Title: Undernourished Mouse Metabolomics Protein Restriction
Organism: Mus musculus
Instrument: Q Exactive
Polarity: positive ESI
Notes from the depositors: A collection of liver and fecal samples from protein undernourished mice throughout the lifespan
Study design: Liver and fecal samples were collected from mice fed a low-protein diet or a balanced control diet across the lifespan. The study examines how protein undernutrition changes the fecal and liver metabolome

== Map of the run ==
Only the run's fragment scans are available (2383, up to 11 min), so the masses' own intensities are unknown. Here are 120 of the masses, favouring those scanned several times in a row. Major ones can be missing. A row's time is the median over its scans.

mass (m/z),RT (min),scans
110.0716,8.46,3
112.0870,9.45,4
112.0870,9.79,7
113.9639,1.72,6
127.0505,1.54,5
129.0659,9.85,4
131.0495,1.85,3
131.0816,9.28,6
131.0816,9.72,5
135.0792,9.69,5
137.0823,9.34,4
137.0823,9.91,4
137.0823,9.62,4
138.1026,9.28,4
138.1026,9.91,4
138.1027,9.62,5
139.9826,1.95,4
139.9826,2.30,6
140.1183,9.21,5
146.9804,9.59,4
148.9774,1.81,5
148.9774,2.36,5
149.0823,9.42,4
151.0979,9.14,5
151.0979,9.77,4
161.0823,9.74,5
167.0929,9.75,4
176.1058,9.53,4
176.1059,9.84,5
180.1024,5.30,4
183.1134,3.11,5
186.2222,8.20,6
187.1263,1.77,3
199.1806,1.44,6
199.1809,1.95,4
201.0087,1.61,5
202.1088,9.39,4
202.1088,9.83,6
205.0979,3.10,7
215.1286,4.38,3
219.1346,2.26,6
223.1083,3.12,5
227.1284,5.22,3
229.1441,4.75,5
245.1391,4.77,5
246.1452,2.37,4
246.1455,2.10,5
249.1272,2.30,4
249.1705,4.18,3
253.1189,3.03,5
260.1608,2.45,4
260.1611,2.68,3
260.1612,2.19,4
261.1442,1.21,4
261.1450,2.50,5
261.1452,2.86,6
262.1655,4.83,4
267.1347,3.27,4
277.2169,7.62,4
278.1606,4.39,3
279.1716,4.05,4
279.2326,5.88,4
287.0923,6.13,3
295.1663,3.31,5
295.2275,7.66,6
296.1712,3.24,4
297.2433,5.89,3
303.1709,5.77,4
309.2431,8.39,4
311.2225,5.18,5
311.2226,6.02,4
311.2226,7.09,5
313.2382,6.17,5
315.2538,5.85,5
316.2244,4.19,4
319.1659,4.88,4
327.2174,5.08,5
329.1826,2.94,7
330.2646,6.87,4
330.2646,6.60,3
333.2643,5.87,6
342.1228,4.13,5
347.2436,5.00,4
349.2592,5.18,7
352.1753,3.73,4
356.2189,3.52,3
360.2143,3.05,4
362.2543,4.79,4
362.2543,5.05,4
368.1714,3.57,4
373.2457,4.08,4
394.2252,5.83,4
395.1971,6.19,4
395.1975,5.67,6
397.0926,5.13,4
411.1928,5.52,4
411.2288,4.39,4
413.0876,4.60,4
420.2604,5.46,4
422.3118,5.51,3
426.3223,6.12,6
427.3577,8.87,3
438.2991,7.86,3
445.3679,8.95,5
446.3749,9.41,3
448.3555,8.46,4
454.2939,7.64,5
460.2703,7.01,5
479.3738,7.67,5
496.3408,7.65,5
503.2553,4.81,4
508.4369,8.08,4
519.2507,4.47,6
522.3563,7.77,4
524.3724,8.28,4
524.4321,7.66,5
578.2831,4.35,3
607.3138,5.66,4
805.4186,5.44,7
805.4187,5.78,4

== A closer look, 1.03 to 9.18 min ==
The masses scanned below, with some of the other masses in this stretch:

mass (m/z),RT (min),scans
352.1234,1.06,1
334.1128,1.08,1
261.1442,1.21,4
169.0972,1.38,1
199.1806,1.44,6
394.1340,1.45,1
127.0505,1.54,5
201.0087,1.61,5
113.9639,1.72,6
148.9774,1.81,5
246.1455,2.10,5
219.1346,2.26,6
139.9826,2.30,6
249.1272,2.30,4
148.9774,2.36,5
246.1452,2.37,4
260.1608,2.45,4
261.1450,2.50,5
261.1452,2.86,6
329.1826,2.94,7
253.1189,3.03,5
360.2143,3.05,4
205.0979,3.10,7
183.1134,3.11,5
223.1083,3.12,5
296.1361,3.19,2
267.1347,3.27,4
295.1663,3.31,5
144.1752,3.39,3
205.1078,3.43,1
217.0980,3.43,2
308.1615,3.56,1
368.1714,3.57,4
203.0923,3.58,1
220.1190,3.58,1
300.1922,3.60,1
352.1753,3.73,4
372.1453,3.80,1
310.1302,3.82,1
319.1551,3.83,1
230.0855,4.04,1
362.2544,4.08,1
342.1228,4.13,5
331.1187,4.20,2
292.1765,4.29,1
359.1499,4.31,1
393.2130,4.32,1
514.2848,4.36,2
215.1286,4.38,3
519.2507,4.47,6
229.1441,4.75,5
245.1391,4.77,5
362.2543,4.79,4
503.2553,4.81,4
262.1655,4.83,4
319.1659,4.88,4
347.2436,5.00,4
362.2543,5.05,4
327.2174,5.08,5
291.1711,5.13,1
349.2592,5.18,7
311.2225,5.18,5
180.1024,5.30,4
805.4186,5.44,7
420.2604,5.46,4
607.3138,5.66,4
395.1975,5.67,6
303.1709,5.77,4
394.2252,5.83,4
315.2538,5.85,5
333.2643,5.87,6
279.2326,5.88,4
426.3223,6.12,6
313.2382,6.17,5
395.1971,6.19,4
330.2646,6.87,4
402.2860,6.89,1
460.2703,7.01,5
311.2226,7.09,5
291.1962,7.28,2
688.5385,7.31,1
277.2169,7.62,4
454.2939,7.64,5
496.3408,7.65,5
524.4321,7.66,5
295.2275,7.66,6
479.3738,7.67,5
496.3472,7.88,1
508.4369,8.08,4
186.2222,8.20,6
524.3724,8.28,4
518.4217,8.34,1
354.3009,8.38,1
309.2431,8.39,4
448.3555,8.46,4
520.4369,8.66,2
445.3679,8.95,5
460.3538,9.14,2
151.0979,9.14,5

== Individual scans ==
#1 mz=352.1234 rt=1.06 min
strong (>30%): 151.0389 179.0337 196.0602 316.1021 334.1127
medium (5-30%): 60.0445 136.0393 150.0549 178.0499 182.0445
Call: Tentatively N-Acetyl-9-O-acetylneuraminic acid, CC(=O)NC1C(O)CC(O)(C(=O)O)OC1C(O)C(O)COC(C)=O or a related isomer (C13H21NO10, [M+H]+). Likely class: Organooxygen compounds.
Ranked candidates for C13H21NO10 [M+H]+: N-Acetyl-9-O-acetylneuraminic acid, CC(=O)NC1C(O)CC(O)(C(=O)O)OC1C(O)C(O)COC(C)=O 38% | 7-O-Acetyl-N-acetylneuraminic acid, CC(=O)NC1C(O)CC(O)(C(=O)O)OC1C(OC(C)=O)C(O)CO 7% | CC(=O)OCC(O)C(O)C1OC(O)(C(=O)O)CC(O)(C(C)=O)C1N 4% | CC(=O)NC1C(OC(C)=O)CC(O)(C(=O)O)OC1C(O)C(O)CO 4% | something else 47%
Peaks: 60.0445 C2H6NO+ | 136.0393 C7H6NO2+ | 150.0549 C8H8NO2+ | 151.0389 C8H7O3+ | 178.0499 C9H8NO3+ | 179.0337 C9H7O4+ | 182.0445 C8H8NO4+ | 316.1021 C13H18NO8+ | 334.1127 C13H20NO9+

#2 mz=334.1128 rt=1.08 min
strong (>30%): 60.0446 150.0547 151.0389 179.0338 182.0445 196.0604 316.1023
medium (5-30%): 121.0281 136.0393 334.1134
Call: Comes out with scan 1, and together they fit one molecule, C13H21NO10, as [M+H]+ there and [M+H-H2O]+ here. The ion is then C13H20NO9+.
Ranked candidates: 5-N-Acetyl-9-O-acetyl-2-deoxy-2,3-didehydro-neuraminic acid, CC(=O)NC1C(O)C=C(C(=O)O)OC1C(O)C(O)COC(C)=O as [M+H]+ 16% | N-Acetyl-9-O-acetylneuraminic acid, CC(=O)NC1C(O)CC(O)(C(=O)O)OC1C(O)C(O)COC(C)=O as [M+H-H2O]+ 10% | CC(=O)NC1C(O)CC2(OC(C)=O)OC1C(C(O)CO)OC2=O as [M+H]+ 5% | CC(=O)NC1C(O)CC2(O)OC1C(C(O)COC(C)=O)OC2=O as [M+H]+ 3% | something else 66%
Peaks: 60.0446 C2H6NO+ | 121.0281 C7H5O2+ | 136.0393 C7H6NO2+ | 150.0547 C8H8NO2+ | 151.0389 C8H7O3+ | 179.0338 C9H7O4+ | 182.0445 C8H8NO4+ | 196.0604 C9H10NO4+ | 316.1023 C13H18NO8+ | 334.1134 C13H20NO9+ precursor

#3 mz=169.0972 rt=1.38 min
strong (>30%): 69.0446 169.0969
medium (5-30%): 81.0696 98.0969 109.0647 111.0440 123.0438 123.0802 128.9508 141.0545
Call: Tentative composition C8H13N2O2+.
Peaks: 69.0446 C3H5N2+ | 81.0696 C6H9+ | 98.0969 C6H12N+ | 109.0647 C7H9O+ | 111.0440 C6H7O2+ | 123.0438 C7H7O2+ | 169.0969 C8H13N2O2+ precursor

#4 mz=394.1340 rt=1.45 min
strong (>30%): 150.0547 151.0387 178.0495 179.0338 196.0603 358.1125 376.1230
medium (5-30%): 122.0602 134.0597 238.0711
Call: Tentatively CC(=O)NC1C(O)CC(O)(C(=O)O)OC1C(OC(C)=O)C(O)COC(C)=O or a related isomer (C15H23NO11, [M+H]+).
Ranked candidates for C15H23NO11 [M+H]+: CC(=O)NC1C(O)CC(O)(C(=O)O)OC1C(OC(C)=O)C(O)COC(C)=O 34% | CC(=O)NC1C(O)CC(O)(C(=O)O)OC1C(O)C(COC(C)=O)OC(C)=O 14% | CC(=O)NC(C(O)CC(=O)C(=O)O)C(O)C(OC(C)=O)C(O)COC(C)=O 6% | CC(=O)NC(C(O)CC(=O)C(=O)O)C(O)C(O)C(COC(C)=O)OC(C)=O 4% | something else 42%
Peaks: 122.0602 C7H8NO+ | 134.0597 C8H8NO+ | 150.0547 C8H8NO2+ | 151.0387 C8H7O3+ | 178.0495 C9H8NO3+ | 179.0338 C9H7O4+ | 196.0603 C9H10NO4+ | 358.1125 C15H20NO9+ | 376.1230 C15H22NO10+

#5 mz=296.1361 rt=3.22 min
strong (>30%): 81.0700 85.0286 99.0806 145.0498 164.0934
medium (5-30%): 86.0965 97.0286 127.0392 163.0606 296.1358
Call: Formula C12H17N5O4 ([M+H]+), rings plus double bonds: 7. No structure assigned.
Peaks: 81.0700 C6H9+ | 85.0286 C4H5O2+ | 86.0965 C5H12N+ | 97.0286 C5H5O2+ | 99.0806 C6H11O+ | 127.0392 C6H7O3+ | 145.0498 C6H9O4+ | 164.0934 C7H10N5+ | 296.1358 C12H18N5O4+ precursor

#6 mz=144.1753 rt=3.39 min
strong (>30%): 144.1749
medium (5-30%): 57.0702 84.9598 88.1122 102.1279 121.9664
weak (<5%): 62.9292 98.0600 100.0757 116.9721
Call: C9H22N+; most likely C9H21N as [M+H]+. No structure assigned. Likely class: Organonitrogen compounds.
Ranked candidates for C9H21N [M+H]+: Tripropylamine, CCCN(CCC)CCC 47% | N-butyl-N-methylbutan-1-amine, CCCCN(C)CCCC 5% | something else 48%
Peaks: 57.0702 C4H9+ | 88.1122 C5H14N+ | 102.1279 C6H16N+ | 144.1749 C9H22N+ precursor

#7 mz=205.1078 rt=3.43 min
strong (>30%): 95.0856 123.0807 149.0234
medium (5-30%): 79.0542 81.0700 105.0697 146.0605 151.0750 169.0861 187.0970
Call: C9H17O5+; most likely C9H16O5 as [M+H]+. No structure assigned.
Ranked candidates for C9H16O5 [M+H]+: 4-hydroxynonanedioic acid, O=C(O)CCCCC(O)CCC(=O)O 15% | 3-hydroxynonanedioic acid, O=C(O)CCCCCC(O)CC(=O)O (in silico) 8% | 2-hydroxynonanedioic acid, O=C(O)CCCCCCC(O)C(=O)O 7% | something else 70%
Peaks: 79.0542 C6H7+ | 81.0700 C6H9+ | 95.0856 C7H11+ | 105.0697 C8H9+ | 123.0807 C8H11O+ | 151.0750 C9H11O2+ | 169.0861 C9H13O3+ | 187.0970 C9H15O4+

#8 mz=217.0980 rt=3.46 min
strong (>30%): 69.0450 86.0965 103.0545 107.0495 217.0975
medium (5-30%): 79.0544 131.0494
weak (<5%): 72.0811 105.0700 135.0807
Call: Composition C12H13N2O2+; not identified further.
Peaks: 69.0450 C3H5N2+ | 79.0544 C6H7+ | 103.0545 C8H7+ | 105.0700 C8H9+ | 107.0495 C7H7O+ | 131.0494 C9H7O+ | 135.0807 C9H11O+ | 217.0975 C12H13N2O2+ precursor

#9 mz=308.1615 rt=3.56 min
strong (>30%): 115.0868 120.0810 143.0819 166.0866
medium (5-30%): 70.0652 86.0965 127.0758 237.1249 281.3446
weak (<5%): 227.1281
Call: C15H22N3O4+; most likely C15H21N3O4 as [M+H]+. No structure assigned.
Peaks: 70.0652 C4H8N+ | 86.0965 C5H12N+ | 115.0868 C5H11N2O+ | 120.0810 C8H10N+ | 127.0758 C7H11O2+ | 143.0819 C6H11N2O2+ | 166.0866 C9H12NO2+ | 227.1281 C12H19O4+

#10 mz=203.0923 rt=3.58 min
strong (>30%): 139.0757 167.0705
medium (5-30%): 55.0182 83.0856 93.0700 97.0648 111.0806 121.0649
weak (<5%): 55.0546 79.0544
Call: C9H15O5+; most likely C9H14O5 as [M+H]+. No structure assigned.
Peaks: 55.0182 C3H3O+ | 79.0544 C6H7+ | 83.0856 C6H11+ | 93.0700 C7H9+ | 97.0648 C6H9O+ | 111.0806 C7H11O+ | 121.0649 C8H9O+ | 139.0757 C8H11O2+ | 167.0705 C9H11O3+

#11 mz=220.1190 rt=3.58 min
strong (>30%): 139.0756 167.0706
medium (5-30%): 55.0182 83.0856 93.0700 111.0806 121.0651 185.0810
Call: C9H18NO5+; most likely C9H14O5 as [M+NH4]+. No structure assigned.
Ranked candidates for C9H14O5 [M+NH4]+: 5-oxononanedioic acid, O=C(O)CCCC(=O)CCCC(=O)O 6% | 4-oxononanedioic acid, O=C(O)CCCCC(=O)CCC(=O)O 5% | something else 89%
Peaks: 55.0182 C3H3O+ | 83.0856 C6H11+ | 93.0700 C7H9+ | 111.0806 C7H11O+ | 121.0651 C8H9O+ | 139.0756 C8H11O2+ | 167.0706 C9H11O3+ | 185.0810 C9H13O4+

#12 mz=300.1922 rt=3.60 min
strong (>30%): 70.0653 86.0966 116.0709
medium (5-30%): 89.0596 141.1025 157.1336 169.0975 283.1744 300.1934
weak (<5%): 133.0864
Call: C14H26N3O4+; most likely C14H25N3O4 as [M+H]+. No structure assigned.
Ranked candidates for C14H25N3O4 [M+H]+: Ala-Ile-Pro, CCC(C)C(NC(=O)C(C)N)C(=O)N1CCCC1C(=O)O 21% | Ala-Leu-Pro, CC(C)CC(NC(=O)C(C)N)C(=O)N1CCCC1C(=O)O 7% | something else 72%
Peaks: 70.0653 C4H8N+ | 86.0966 C5H12N+ | 116.0709 C5H10NO2+ | 141.1025 C7H13N2O+ | 157.1336 C8H17N2O+ | 169.0975 C8H13N2O2+ | 300.1934 C14H26N3O4+ precursor

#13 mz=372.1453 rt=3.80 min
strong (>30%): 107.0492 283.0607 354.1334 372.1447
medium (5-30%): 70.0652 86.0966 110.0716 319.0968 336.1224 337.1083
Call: C20H22NO6+; most likely C20H21NO6 as [M+H]+. No structure assigned.
Ranked candidates for C20H21NO6 [M+H]+: O=C1c2c(cc(O)c(C3CCCCN3)c2O)OC(c2ccc(O)cc2)C1O (in silico) 18% | something else 82%
Peaks: 70.0652 C4H8N+ | 86.0966 C5H12N+ | 107.0492 C7H7O+ | 283.0607 C16H11O5+ | 319.0968 C20H15O4+ | 336.1224 C20H18NO4+ | 337.1083 C20H17O5+ | 354.1334 C20H20NO5+ | 372.1447 C20H22NO6+ precursor

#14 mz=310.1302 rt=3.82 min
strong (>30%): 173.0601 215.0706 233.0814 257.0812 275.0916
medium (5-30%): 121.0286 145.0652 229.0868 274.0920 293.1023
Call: C15H20NO6+; most likely C15H16O6 as [M+NH4]+. No structure assigned.
Peaks: 121.0286 C7H5O2+ | 145.0652 C10H9O+ | 173.0601 C11H9O2+ | 215.0706 C13H11O3+ | 229.0868 C14H13O3+ | 233.0814 C13H13O4+ | 257.0812 C15H13O4+ | 275.0916 C15H15O5+ | 293.1023 C15H17O6+

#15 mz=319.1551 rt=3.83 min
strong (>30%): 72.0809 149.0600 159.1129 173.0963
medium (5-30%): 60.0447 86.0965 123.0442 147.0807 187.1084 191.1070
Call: Mass differences fit C6H10O4 to 173.0963. Fragments with one fitting formula: 159.1129 C7H15N2O2+, 123.0442 C7H7O2+, 86.0965 C5H12N+, 72.0809 C4H10N+, 60.0447 C2H6NO+. Formula: undetermined. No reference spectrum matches.

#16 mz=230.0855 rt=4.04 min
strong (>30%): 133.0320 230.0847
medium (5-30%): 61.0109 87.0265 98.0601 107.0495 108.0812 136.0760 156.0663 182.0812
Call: Mass differences fit CH4S to 182.0812. Ranked ion formulas (unconfirmed): C10H16NO3S+, score 0.84. The first would be C10H15NO3S as [M+H]+. If C10H16NO3S+: fragment formulas: 182.0812 C9H12NO3+, 156.0663 C7H10NO3+, 136.0760 C8H10NO+, 133.0320 C5H9O2S+, 108.0812 C7H10N+, 107.0495 C7H7O+, 98.0601 C5H8NO+, 87.0265 C4H7S+, 61.0109 C2H5S+. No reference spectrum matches.

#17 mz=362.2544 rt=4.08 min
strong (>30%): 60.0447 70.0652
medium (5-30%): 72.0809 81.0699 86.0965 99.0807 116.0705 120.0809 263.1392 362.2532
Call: Level 4: C18H35NO6 | [M+H]+.
Peaks: 60.0447 C2H6NO+ | 70.0652 C4H8N+ | 72.0809 C4H10N+ | 81.0699 C6H9+ | 86.0965 C5H12N+ | 99.0807 C6H11O+ | 116.0705 C5H10NO2+ | 120.0809 C8H10N+ | 362.2532 C18H36NO6+ precursor

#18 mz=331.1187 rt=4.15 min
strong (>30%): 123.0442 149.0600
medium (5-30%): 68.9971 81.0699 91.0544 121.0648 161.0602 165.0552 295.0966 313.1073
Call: C18H19O6+; most likely C18H18O6 as [M+H]+. No structure assigned. Likely class: Furanoid lignans.
Ranked candidates for C18H18O6 [M+H]+: 3,4-bis[(3,4-dihydroxyphenyl)methyl]oxolan-2-one, O=C1OCC(Cc2ccc(O)c(O)c2)C1Cc1ccc(O)c(O)c1 13% | O=C1OCC(Cc2cc(O)cc(O)c2)C1Cc1cc(O)cc(O)c1 (in silico) 6% | something else 81%
Peaks: 68.9971 C3HO2+ | 81.0699 C6H9+ | 91.0544 C7H7+ | 121.0648 C8H9O+ | 123.0442 C7H7O2+ | 149.0600 C9H9O2+ | 161.0602 C10H9O2+ | 165.0552 C9H9O3+ | 295.0966 C18H15O4+ | 313.1073 C18H17O5+

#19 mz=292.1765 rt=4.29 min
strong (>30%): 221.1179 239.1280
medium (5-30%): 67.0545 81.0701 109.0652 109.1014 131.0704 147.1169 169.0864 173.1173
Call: C13H26NO6+; most likely C13H22O6 as [M+NH4]+. No structure assigned.
Peaks: 67.0545 C5H7+ | 81.0701 C6H9+ | 109.0652 C7H9O+ | 109.1014 C8H13+ | 131.0704 C6H11O3+ | 147.1169 C11H15+ | 173.1173 C9H17O3+ | 221.1179 C13H17O3+ | 239.1280 C13H19O4+

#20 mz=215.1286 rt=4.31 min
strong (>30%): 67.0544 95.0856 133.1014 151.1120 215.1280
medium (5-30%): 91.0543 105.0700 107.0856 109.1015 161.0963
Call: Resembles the [M+H]+ spectrum of FA 12:2;O2 (m/z 229.1434); the precursor differs by -CH2. Ion C11H19O4+, neutral C11H18O4. Most simply one CH2 fewer (demethylated form or lower homolog), position undetermined. The scaffold is a hypothesis.
Peaks: 67.0544 C5H7+ | 91.0543 C7H7+ | 95.0856 C7H11+ | 105.0700 C8H9+ | 107.0856 C8H11+ | 109.1015 C8H13+ | 133.1014 C10H13+ | 151.1120 C10H15O+ | 161.0963 C11H13O+ | 215.1280 C11H19O4+ precursor

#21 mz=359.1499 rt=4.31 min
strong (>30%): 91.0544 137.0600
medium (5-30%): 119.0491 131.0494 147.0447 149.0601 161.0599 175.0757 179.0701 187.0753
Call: Composition C20H23O6+; not identified further.
Peaks: 91.0544 C7H7+ | 119.0491 C8H7O+ | 131.0494 C9H7O+ | 137.0600 C8H9O2+ | 147.0447 C9H7O2+ | 149.0601 C9H9O2+ | 161.0599 C10H9O2+ | 175.0757 C11H11O2+ | 179.0701 C10H11O3+ | 187.0753 C12H11O2+

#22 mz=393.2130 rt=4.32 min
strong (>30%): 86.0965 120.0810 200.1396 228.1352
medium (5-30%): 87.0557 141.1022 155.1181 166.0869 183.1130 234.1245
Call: Tentatively Asn-Ile-Phe, CCC(C)C(NC(=O)C(N)CC(N)=O)C(=O)NC(Cc1ccccc1)C(=O)O or a related isomer (C19H28N4O5, [M+H]+). Likely class: Polypeptides.
Ranked candidates for C19H28N4O5 [M+H]+: Asn-Ile-Phe, CCC(C)C(NC(=O)C(N)CC(N)=O)C(=O)NC(Cc1ccccc1)C(=O)O 10% | Asn-Leu-Phe, CC(C)CC(NC(=O)C(N)CC(N)=O)C(=O)NC(Cc1ccccc1)C(=O)O 8% | something else 82%
Peaks: 86.0965 C5H12N+ | 87.0557 C3H7N2O+ | 120.0810 C8H10N+ | 141.1022 C7H13N2O+ | 155.1181 C8H15N2O+ | 166.0869 C9H12NO2+ | 183.1130 C9H15N2O2+ | 200.1396 C9H18N3O2+ | 228.1352 C10H18N3O3+ | 234.1245 C12H16N3O2+

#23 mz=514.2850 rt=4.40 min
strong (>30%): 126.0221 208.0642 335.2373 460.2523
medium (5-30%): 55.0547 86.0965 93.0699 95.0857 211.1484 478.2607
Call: Composition C26H44NO7S+; not identified further. Likely class: Steroids and steroid derivatives.
Peaks: 55.0547 C4H7+ | 86.0965 C5H12N+ | 93.0699 C7H9+ | 95.0857 C7H11+ | 126.0221 C2H8NO3S+ | 208.0642 C7H14NO4S+ | 211.1484 C16H19+ | 335.2373 C24H31O+ | 460.2523 C26H38NO4S+

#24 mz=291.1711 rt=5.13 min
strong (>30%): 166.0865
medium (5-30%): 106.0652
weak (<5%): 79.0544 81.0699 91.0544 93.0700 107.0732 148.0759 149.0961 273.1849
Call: Ranked ion formulas (unconfirmed): C16H23N2O3+, score 0.75. The first would be C16H22N2O3 as [M+H]+. If C16H23N2O3+: fragments: 166.0865 C9H12NO2+, 106.0652 C7H8N+. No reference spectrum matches.

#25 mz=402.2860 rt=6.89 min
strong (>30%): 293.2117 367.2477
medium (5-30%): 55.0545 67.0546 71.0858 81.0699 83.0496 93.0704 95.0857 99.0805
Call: A weak lead: MG 18:3;O2, C21H36O6, [M+NH4]+.
Peaks: 55.0545 C4H7+ | 67.0546 C5H7+ | 71.0858 C5H11+ | 81.0699 C6H9+ | 83.0496 C5H7O+ | 93.0704 C7H9+ | 95.0857 C7H11+ | 99.0805 C6H11O+ | 293.2117 C18H29O3+ | 367.2477 C21H35O5+

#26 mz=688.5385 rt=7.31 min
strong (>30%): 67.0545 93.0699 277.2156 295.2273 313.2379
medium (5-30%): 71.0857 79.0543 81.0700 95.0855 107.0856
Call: Ranked ion formulas (unconfirmed): C38H74NO9+, score 0.59. The first would be C38H73NO9 as [M+H]+. If C38H74NO9+: assigned product ions: 313.2379 C18H33O4+, 295.2273 C18H31O3+, 277.2156 C18H29O2+, 107.0856 C8H11+, 95.0855 C7H11+, 93.0699 C7H9+, 81.0700 C6H9+, 79.0543 C6H7+, 71.0857 C5H11+, 67.0545 C5H7+. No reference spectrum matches.

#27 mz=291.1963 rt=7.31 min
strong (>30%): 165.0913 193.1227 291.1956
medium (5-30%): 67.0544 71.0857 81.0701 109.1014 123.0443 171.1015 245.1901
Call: Composition C18H27O3+; not identified further.
Peaks: 67.0544 C5H7+ | 71.0857 C5H11+ | 81.0701 C6H9+ | 109.1014 C8H13+ | 123.0443 C7H7O2+ | 165.0913 C10H13O2+ | 171.1015 C9H15O3+ | 193.1227 C12H17O2+ | 245.1901 C17H25O+ | 291.1956 C18H27O3+ precursor

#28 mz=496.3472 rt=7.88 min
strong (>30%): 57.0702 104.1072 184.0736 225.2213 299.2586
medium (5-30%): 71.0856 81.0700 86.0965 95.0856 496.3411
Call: Best formula C28H49NO4S as [M+H]+; not identified further.
Peaks: 57.0702 C4H9+ | 71.0856 C5H11+ | 81.0700 C6H9+ | 86.0965 C5H12N+ | 95.0856 C7H11+ | 104.1072 C5H14NO+ | 225.2213 C15H29O+ | 299.2586 C18H35O3+ | 496.3411 C28H50NO4S+ precursor

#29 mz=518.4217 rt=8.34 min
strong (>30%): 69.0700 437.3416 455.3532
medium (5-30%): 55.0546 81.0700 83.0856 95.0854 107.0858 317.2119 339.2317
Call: Tentative composition C32H56NO4+.
Peaks: 55.0546 C4H7+ | 69.0700 C5H9+ | 81.0700 C6H9+ | 83.0856 C6H11+ | 95.0854 C7H11+ | 107.0858 C8H11+ | 317.2119 C20H29O3+ | 437.3416 C30H45O2+ | 455.3532 C30H47O3+

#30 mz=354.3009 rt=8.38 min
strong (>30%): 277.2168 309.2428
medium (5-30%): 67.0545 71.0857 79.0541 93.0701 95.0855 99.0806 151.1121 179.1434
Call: Composition C21H40NO3+; not identified further.
Peaks: 67.0545 C5H7+ | 71.0857 C5H11+ | 79.0541 C6H7+ | 93.0701 C7H9+ | 95.0855 C7H11+ | 99.0806 C6H11O+ | 151.1121 C10H15O+ | 179.1434 C12H19O+ | 277.2168 C18H29O2+ | 309.2428 C19H33O3+

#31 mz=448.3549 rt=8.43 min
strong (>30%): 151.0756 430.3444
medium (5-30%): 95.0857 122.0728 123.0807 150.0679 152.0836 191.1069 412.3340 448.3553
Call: C26H46N3O3+ fits the precursor's mass; [M+H]+ of C26H45N3O3. Structure not assigned.
Peaks: 95.0857 C7H11+ | 123.0807 C8H11O+ | 150.0679 C9H10O2+• | 151.0756 C9H11O2+ | 191.1069 C12H15O2+ | 412.3340 C26H42N3O+ | 430.3444 C26H44N3O2+ | 448.3553 C26H46N3O3+ precursor

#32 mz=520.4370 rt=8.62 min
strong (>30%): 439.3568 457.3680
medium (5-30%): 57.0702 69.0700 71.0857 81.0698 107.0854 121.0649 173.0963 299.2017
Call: C32H58NO4+; most likely C32H54O4 as [M+NH4]+. No structure assigned.
Ranked candidates for C32H54O4 [M+NH4]+: diethyl 3,5-didecylbenzene-1,2-dicarboxylate, CCCCCCCCCCc1cc(CCCCCCCCCC)c(C(=O)OCC)c(C(=O)OCC)c1 14% | something else 86%
Peaks: 57.0702 C4H9+ | 69.0700 C5H9+ | 71.0857 C5H11+ | 81.0698 C6H9+ | 107.0854 C8H11+ | 121.0649 C8H9O+ | 173.0963 C12H13O+ | 439.3568 C30H47O2+ | 457.3680 C30H49O3+

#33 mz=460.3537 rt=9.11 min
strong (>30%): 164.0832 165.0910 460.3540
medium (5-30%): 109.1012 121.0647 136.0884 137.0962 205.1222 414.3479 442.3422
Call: Formula only (level 4): C27H45N3O3, [M+H]+.
Peaks: 109.1012 C8H13+ | 121.0647 C8H9O+ | 136.0884 C9H12O+• | 137.0962 C9H13O+ | 164.0832 C10H12O2+• | 165.0910 C10H13O2+ | 205.1222 C13H17O2+ | 414.3479 C26H44N3O+ | 442.3422 C27H44N3O2+ | 460.3540 C27H46N3O3+ precursor

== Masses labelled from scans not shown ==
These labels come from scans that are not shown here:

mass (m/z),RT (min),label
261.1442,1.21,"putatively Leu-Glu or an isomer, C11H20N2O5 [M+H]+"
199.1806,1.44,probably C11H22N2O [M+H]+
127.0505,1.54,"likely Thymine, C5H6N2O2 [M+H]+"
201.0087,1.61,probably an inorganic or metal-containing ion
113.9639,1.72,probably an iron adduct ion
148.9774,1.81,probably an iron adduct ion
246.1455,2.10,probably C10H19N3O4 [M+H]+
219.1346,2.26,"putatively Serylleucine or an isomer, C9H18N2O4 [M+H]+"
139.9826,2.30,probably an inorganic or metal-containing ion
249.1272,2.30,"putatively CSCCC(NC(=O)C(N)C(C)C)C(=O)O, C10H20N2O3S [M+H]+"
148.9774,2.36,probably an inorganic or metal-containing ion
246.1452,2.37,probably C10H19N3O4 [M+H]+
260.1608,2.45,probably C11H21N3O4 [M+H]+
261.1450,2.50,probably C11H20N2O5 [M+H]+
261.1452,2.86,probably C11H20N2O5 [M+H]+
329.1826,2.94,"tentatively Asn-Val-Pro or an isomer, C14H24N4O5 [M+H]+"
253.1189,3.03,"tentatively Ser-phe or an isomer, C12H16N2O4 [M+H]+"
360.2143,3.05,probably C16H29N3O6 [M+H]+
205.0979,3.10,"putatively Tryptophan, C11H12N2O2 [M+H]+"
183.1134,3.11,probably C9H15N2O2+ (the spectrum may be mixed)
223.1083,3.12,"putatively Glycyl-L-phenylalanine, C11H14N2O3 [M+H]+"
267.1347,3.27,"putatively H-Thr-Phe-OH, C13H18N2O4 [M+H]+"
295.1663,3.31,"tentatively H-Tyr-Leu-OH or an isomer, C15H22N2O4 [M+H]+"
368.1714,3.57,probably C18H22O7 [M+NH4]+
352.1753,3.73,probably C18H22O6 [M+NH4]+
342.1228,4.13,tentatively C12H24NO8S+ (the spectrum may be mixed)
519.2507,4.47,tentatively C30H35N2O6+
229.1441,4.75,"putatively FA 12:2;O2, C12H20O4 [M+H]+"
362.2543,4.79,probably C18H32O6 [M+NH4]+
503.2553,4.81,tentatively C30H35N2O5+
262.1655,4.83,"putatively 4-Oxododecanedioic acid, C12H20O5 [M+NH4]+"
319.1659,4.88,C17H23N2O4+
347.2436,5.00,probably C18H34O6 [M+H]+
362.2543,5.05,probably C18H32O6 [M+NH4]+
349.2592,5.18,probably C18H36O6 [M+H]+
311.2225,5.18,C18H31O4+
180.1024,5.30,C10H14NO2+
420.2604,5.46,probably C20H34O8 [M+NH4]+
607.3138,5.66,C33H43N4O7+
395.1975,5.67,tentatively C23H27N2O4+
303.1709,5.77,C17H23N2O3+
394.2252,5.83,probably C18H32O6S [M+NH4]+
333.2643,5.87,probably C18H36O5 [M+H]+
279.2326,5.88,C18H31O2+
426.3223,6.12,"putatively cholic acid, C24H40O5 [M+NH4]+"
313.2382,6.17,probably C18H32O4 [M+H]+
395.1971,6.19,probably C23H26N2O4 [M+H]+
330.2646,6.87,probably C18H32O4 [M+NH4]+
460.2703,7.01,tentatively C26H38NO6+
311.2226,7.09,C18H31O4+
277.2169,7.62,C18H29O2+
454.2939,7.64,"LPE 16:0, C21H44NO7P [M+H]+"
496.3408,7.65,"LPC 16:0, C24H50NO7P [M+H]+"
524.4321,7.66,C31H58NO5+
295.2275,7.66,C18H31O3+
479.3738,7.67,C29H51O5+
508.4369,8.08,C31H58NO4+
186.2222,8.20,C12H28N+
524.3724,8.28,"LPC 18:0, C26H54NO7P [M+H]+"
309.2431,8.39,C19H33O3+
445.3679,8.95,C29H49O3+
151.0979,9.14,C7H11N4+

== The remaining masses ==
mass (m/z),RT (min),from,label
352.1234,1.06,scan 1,"tentatively N-Acetyl-9-O-acetylneuraminic acid or an isomer, C13H21NO10 [M+H]+"
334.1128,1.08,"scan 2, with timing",probably [M+H-H2O]+ of the molecule that gives 352.1234 (tentatively N-Acetyl-9-O-acetylneuraminic acid or an isomer)
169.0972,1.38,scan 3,tentatively C8H13N2O2+
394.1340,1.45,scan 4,"tentatively CC(=O)NC1C(O)CC(O)(C(=O)O)OC1C(OC(C)=O)C(O)COC(C)=O or an isomer, C15H23NO11 [M+H]+"
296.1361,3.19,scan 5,probably C12H17N5O4 [M+H]+
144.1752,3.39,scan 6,probably C9H21N [M+H]+
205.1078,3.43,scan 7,probably C9H16O5 [M+H]+
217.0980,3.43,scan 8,C12H13N2O2+
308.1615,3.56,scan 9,probably C15H21N3O4 [M+H]+
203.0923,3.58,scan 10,probably C9H14O5 [M+H]+
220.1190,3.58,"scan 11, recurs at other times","probably C9H14O5 [M+NH4]+ (perhaps background, or a peak's tail)"
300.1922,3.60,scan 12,probably C14H25N3O4 [M+H]+
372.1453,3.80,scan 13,probably C20H21NO6 [M+H]+
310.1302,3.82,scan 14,probably C15H16O6 [M+NH4]+
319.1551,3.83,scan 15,not assigned
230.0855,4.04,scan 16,not assigned
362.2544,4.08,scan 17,probably C18H35NO6 [M+H]+
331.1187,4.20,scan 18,probably C18H18O6 [M+H]+
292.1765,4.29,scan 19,probably C13H22O6 [M+NH4]+
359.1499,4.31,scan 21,C20H23O6+
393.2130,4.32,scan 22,"tentatively Asn-Ile-Phe or an isomer, C19H28N4O5 [M+H]+"
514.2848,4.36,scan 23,C26H44NO7S+
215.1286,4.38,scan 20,probably C11H18O4 [M+H]+
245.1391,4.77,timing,probably [M+H]+ of the molecule that gives 262.1655 (putatively 4-Oxododecanedioic acid)
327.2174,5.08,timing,probably [M+H-H2O]+ of the molecule that gives 362.2543 (C18H32O6)
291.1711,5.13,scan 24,not assigned
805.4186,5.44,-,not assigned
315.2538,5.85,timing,probably [M+H-H2O]+ of the molecule that gives 333.2643 (C18H36O5)
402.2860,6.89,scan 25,"tentatively MG 18:3;O2, C21H36O6 [M+NH4]+"
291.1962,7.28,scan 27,C18H27O3+
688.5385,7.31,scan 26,not assigned
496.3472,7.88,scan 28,probably C28H49NO4S [M+H]+
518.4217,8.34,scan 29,tentatively C32H56NO4+
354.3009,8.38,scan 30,C21H40NO3+
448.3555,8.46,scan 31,probably C26H45N3O3 [M+H]+
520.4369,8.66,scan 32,probably C32H54O4 [M+NH4]+
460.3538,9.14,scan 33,probably C27H45N3O3 [M+H]+

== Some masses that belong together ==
- At 1.06 min, 2 masses probably come from one molecule, tentatively N-Acetyl-9-O-acetylneuraminic acid or an isomer (C13H21NO10): 352.1234 [M+H]+ and 334.1128 [M+H-H2O]+.
- At 4.83 min, 2 masses probably come from one molecule, putatively 4-Oxododecanedioic acid (C12H20O5): 262.1655 [M+NH4]+ and 245.1391 [M+H]+.
- At 5.05 min, 2 masses probably come from one molecule, C18H32O6: 362.2543 [M+NH4]+ and 327.2174 [M+H-H2O]+.
- At 5.87 min, 2 masses probably come from one molecule, C18H36O5: 333.2643 [M+H]+ and 315.2538 [M+H-H2O]+.